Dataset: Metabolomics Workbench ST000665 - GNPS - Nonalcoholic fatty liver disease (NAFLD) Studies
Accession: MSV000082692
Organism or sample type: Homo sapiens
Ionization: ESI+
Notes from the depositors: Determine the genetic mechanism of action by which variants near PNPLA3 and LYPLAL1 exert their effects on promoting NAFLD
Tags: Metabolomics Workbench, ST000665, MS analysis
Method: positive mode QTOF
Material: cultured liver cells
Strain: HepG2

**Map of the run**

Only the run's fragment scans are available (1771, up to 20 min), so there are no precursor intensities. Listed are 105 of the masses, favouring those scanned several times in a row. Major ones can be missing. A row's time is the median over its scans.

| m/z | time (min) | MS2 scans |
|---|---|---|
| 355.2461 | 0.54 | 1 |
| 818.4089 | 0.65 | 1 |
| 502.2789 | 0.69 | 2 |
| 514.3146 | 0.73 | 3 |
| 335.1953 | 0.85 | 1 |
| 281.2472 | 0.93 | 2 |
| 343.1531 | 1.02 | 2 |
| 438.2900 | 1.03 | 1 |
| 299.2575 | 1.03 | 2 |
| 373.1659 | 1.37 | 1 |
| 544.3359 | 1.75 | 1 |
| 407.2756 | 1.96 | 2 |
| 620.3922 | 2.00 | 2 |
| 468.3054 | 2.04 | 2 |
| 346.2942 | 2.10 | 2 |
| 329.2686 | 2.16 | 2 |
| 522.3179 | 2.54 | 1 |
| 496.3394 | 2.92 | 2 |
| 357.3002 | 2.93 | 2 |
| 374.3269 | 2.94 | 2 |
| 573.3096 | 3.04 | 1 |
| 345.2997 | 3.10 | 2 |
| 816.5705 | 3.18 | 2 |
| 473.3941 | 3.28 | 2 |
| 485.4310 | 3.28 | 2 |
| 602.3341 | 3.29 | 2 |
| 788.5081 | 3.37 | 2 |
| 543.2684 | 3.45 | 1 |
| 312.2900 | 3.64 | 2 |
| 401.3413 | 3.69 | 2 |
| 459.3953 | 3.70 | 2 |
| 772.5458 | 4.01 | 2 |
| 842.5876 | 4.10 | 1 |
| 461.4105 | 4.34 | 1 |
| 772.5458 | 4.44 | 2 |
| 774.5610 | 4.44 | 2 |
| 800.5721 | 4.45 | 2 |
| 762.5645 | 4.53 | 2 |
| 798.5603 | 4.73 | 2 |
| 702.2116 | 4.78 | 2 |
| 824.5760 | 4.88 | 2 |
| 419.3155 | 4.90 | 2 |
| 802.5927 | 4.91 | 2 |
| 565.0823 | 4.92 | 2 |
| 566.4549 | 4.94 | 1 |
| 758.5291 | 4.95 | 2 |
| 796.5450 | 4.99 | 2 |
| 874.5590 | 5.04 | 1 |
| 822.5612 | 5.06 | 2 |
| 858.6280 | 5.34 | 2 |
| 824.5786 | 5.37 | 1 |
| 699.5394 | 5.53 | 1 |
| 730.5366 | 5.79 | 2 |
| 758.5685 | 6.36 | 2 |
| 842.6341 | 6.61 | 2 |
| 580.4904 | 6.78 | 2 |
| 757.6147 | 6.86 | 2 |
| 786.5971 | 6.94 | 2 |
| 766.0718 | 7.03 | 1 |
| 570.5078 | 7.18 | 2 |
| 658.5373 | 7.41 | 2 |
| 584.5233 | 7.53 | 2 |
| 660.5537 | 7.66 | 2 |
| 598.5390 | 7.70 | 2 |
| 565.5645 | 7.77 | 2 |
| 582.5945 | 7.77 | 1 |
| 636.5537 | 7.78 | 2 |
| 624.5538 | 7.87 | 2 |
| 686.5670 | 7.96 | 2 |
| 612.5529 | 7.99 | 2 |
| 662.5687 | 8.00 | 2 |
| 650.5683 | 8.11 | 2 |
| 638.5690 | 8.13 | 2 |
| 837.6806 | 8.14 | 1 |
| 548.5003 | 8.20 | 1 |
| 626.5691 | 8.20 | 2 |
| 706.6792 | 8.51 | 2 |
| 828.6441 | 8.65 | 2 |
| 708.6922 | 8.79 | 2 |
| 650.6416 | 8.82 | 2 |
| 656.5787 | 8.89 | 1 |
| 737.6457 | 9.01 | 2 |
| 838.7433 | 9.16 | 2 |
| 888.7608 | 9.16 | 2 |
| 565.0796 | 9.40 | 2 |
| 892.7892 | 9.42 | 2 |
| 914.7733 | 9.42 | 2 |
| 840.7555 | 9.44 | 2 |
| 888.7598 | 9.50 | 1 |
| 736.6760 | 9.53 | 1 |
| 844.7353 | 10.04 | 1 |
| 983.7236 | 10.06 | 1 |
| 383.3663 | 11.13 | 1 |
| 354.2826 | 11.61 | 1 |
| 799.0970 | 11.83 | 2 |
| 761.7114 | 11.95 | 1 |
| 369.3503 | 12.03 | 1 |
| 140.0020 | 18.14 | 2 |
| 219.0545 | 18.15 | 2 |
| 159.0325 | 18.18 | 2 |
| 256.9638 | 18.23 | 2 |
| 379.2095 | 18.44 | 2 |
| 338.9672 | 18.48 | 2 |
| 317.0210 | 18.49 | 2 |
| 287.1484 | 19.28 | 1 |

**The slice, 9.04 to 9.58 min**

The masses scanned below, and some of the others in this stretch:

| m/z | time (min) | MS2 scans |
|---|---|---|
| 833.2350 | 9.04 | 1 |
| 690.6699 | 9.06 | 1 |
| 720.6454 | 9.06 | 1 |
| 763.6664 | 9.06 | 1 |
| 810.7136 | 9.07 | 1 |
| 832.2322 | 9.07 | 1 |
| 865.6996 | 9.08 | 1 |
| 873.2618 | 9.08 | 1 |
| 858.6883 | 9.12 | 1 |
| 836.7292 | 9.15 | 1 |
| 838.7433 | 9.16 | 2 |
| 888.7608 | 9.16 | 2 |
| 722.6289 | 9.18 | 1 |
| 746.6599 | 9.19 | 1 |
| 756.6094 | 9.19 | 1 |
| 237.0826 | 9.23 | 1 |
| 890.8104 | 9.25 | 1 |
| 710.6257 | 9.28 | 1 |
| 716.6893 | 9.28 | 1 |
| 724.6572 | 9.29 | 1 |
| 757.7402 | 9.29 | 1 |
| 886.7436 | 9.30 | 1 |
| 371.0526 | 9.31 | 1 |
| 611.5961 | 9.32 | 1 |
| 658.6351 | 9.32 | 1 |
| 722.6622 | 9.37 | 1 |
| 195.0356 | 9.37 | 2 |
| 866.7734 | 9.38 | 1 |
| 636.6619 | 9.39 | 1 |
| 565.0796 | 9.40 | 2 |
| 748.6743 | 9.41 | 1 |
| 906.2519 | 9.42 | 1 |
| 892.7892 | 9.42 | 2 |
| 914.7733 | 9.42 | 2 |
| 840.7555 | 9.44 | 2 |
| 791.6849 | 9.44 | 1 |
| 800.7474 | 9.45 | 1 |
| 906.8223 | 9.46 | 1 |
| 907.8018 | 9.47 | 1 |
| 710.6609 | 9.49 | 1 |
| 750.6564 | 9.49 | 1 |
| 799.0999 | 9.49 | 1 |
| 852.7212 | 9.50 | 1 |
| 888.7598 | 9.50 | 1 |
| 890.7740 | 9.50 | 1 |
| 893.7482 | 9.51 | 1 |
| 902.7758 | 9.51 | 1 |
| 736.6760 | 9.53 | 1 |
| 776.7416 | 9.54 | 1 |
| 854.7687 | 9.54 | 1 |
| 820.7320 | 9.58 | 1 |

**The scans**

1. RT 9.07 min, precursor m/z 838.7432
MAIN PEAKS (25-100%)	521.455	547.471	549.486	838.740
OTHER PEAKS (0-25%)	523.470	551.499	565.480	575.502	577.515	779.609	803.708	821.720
C51H100NO7+; most likely C51H96O7 as [M+NH4]+. No structure assigned. Confidence 0.94.
Annotated peaks:
m/z 821.720 C51H97O7+ (loss of NH3)
m/z 803.708 C51H95O6+ (loss of H2O + NH3)
m/z 549.486 C35H65O4+
m/z 523.470 C33H63O4+
m/z 521.455 C33H61O4+

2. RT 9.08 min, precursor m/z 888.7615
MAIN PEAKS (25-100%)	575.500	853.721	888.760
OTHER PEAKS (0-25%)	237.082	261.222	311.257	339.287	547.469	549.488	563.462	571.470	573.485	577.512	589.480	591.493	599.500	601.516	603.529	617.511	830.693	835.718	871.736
Composition C55H102NO7+; not identified further. Confidence 0.99.
Annotated peaks:
m/z 888.760 precursor
m/z 871.736 C55H99O7+ (loss of NH3)
m/z 835.718 C55H95O5+ (loss of 2 H2O + NH3)
m/z 830.693 C51H92NO7+ (loss of C4H10)
m/z 617.511 C39H69O5+
m/z 601.516 C39H69O4+
m/z 599.500 C39H67O4+
m/z 589.480 C37H65O5+
m/z 575.500 C37H67O4+
m/z 573.485 C37H65O4+
m/z 571.470 C37H63O4+
m/z 547.469 C35H63O4+

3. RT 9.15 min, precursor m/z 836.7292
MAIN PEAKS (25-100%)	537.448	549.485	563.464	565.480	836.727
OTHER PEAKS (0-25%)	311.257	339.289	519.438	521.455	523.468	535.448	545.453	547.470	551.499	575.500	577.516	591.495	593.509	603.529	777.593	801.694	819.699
Precursor ion composition C51H98NO7+; no structure assigned.
Annotated peaks:
m/z 836.727 precursor
m/z 801.694 C51H93O6+ (loss of H2O + NH3)
m/z 591.495 C37H67O5+
m/z 577.516 C37H69O4+
m/z 575.500 C37H67O4+
m/z 565.480 C35H65O5+
m/z 563.464 C35H63O5+
m/z 549.485 C35H65O4+
m/z 547.470 C35H63O4+
m/z 537.448 C33H61O5+
m/z 521.455 C33H61O4+
m/z 519.438 C33H59O4+
m/z 339.289 C21H39O3+

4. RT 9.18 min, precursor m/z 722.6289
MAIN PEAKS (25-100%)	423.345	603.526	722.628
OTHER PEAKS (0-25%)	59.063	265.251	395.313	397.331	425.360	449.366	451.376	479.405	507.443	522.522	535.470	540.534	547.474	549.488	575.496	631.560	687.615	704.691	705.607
Best ion formula, uncertain: C44H84NO6+. Confidence 0.82.
Annotated peaks:
m/z 722.628 precursor
m/z 705.607 C44H81O6+ (loss of NH3)
m/z 540.534 C34H70NO3+
m/z 522.522 C34H68NO2+
m/z 451.376 C28H51O4+
m/z 449.366 C28H49O4+
m/z 423.345 C26H47O4+
m/z 397.331 C24H45O4+
m/z 395.313 C24H43O4+

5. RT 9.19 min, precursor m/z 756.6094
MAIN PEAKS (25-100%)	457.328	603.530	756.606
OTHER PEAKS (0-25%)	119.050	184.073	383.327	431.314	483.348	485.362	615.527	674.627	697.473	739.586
Ranked ion formulas (unconfirmed): C42H82N3O8+ 0.09.

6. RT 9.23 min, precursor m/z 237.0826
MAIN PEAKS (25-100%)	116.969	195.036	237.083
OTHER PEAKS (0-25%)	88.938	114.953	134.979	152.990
Likely inorganic or metal-containing ion. Confidence 0.93.

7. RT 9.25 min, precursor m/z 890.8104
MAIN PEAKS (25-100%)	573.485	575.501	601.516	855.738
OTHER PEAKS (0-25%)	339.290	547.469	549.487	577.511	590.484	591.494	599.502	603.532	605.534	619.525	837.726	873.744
Best ion formula, uncertain: C56H108NO6+. Some main peaks are unassigned, so the spectrum may be mixed.

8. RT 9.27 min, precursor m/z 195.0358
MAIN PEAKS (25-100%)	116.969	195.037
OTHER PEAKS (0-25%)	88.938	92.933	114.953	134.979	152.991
Likely inorganic or metal-containing ion. Confidence 0.80.

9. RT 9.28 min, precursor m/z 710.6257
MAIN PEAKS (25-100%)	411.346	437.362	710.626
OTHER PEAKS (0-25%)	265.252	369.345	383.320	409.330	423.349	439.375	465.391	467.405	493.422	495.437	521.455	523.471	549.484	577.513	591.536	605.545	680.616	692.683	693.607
Lipid: TG 40:1 (C43H80O6, [M+NH4]+).
Annotated peaks:
m/z 710.626 precursor
m/z 693.607 C43H81O6+ (loss of NH3)
m/z 680.616 C42H82NO5+ (loss of CH2O)
m/z 591.536 C38H71O4+
m/z 549.484 C35H65O4+
m/z 523.471 C33H63O4+
m/z 521.455 C33H61O4+
m/z 493.422 C31H57O4+
m/z 465.391 C29H53O4+
m/z 437.362 C27H49O4+
m/z 423.349 C26H47O4+
m/z 411.346 C25H47O4+
m/z 409.330 C25H45O4+
m/z 265.252 C18H33O+

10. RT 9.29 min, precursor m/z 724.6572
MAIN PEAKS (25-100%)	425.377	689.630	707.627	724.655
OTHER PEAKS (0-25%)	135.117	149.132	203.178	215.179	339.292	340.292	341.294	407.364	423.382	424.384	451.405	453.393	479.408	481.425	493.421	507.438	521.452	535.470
Best ion formula, uncertain: C48H86NO3+.

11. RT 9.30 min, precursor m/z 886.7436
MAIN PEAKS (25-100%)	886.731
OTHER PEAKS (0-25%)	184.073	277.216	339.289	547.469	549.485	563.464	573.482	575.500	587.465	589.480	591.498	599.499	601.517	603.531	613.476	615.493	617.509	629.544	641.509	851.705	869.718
Best ion formula, uncertain: C55H100NO7+.
Annotated peaks:
m/z 869.718 C55H97O7+ (loss of NH3)
m/z 603.531 C39H71O4+
m/z 601.517 C39H69O4+
m/z 591.498 C37H67O5+
m/z 589.480 C37H65O5+
m/z 587.465 C37H63O5+
m/z 575.500 C37H67O4+
m/z 563.464 C35H63O5+
m/z 549.485 C35H65O4+
m/z 547.469 C35H63O4+
m/z 339.289 C21H39O3+

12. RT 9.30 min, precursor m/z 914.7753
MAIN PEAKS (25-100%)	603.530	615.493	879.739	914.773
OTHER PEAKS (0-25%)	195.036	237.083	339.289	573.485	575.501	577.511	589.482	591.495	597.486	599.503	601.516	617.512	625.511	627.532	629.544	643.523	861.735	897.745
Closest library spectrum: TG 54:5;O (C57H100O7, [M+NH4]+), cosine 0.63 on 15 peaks; too weak to name it.

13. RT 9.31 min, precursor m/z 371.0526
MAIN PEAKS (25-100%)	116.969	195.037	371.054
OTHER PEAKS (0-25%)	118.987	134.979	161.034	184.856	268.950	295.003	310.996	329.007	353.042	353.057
Likely metal adduct ion. Confidence 0.78.

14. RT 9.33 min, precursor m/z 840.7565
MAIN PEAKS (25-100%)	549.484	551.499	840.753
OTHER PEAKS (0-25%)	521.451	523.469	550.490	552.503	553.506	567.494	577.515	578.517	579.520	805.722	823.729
Best ion formula, uncertain: C51H100NO7+. The selected precursor is its M+2 isotope peak.

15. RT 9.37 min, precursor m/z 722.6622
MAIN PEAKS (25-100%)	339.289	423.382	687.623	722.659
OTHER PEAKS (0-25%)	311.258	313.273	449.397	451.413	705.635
Composition C45H88NO5+; not identified further. Confidence 1.00.
Annotated peaks:
m/z 722.659 precursor
m/z 705.635 C45H85O5+ (loss of NH3)
m/z 451.413 C29H55O3+
m/z 423.382 C27H51O3+
m/z 339.289 C21H39O3+
m/z 311.258 C19H35O3+

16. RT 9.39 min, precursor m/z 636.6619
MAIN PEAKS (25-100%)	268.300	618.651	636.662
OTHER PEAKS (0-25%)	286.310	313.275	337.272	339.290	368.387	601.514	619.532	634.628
[M+H]+ of C42H85NO2; a weak lead is N-[(2S,3R)-3-hydroxyoctadecan-2-yl]tetracosanamide, CCCCCCCCCCCCCCCCCCCCCCCC(=O)NC(C)C(O)CCCCCCCCCCCCCCC or something close to it. Confidence 0.53.
Annotated peaks:
m/z 636.662 precursor
m/z 618.651 C42H84NO+ (loss of H2O)
m/z 368.387 C24H50NO+
m/z 286.310 C18H40NO+
m/z 268.300 C18H38N+

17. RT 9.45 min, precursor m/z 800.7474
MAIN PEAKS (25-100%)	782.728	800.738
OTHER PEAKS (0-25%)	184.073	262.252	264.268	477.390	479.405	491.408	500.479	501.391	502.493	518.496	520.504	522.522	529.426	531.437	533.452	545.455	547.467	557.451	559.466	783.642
Best ion formula, uncertain: C52H98NO4+. A better scan would help confirm this.

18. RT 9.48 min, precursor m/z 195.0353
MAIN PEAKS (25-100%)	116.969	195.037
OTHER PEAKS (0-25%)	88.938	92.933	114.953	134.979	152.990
Likely inorganic or metal-containing ion. Confidence 0.80.

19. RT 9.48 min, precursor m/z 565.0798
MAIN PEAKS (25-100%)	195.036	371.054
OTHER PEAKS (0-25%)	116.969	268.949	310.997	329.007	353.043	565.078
Ranked ion formulas (unconfirmed): C27H22N2O8PS+ 0.13.

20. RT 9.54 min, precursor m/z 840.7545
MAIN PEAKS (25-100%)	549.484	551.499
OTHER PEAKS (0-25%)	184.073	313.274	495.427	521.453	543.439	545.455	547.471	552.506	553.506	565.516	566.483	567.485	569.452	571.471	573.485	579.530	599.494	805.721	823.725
Best ion formula, uncertain: C51H100NO7+. The selected precursor is its M+2 isotope peak.

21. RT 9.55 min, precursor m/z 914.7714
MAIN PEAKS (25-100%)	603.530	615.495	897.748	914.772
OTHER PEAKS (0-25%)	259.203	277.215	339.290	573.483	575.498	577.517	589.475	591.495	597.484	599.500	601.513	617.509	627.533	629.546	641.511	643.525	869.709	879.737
Neutral losses: NH3 to 897.748, H2O + NH3 to 879.737. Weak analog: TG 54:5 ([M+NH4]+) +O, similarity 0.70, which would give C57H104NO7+.

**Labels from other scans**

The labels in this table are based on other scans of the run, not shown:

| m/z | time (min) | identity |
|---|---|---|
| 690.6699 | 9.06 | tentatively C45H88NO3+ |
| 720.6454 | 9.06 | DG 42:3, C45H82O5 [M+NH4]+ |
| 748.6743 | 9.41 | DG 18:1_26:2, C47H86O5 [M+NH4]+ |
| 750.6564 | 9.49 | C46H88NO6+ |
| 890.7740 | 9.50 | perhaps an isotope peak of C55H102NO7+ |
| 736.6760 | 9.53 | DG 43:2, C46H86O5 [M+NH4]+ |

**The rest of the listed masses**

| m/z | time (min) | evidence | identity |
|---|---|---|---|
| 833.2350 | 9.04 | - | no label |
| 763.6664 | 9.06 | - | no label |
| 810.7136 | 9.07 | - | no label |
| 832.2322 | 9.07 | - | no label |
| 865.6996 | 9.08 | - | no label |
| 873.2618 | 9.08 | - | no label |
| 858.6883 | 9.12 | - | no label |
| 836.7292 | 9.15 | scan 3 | C51H98NO7+ |
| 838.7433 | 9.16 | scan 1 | probably C51H96O7 [M+NH4]+ |
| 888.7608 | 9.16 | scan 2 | C55H102NO7+ |
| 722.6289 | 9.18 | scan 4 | tentatively C44H84NO6+ |
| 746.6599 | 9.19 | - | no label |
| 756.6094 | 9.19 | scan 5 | no label |
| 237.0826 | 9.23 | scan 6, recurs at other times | probably an inorganic or metal-containing ion (perhaps background, or a peak's tail) |
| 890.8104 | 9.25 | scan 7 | tentatively C56H108NO6+ (the spectrum may be mixed) |
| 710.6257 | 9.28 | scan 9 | TG 40:1, C43H80O6 [M+NH4]+ |
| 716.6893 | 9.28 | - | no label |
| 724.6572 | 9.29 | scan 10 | tentatively C48H86NO3+ |
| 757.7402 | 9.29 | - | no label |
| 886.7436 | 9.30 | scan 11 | tentatively C55H100NO7+ |
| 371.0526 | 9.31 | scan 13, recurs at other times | probably a metal adduct ion (perhaps background, or a peak's tail) |
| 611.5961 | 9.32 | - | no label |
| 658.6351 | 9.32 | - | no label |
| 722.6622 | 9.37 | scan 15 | C45H88NO5+ |
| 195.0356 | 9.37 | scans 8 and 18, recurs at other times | probably an inorganic or metal-containing ion (perhaps background, or a peak's tail) |
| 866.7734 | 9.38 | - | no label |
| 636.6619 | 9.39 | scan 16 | tentatively N-[(2S,3R)-3-hydroxyoctadecan-2-yl]tetracosanamide or an isomer, C42H85NO2 [M+H]+ |
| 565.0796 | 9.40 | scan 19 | no label |
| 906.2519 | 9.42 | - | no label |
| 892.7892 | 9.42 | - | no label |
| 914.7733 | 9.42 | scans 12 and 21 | no label |
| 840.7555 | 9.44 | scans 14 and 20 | perhaps an isotope peak of C51H100NO7+ |
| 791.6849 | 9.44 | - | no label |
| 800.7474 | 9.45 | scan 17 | tentatively C52H98NO4+ |
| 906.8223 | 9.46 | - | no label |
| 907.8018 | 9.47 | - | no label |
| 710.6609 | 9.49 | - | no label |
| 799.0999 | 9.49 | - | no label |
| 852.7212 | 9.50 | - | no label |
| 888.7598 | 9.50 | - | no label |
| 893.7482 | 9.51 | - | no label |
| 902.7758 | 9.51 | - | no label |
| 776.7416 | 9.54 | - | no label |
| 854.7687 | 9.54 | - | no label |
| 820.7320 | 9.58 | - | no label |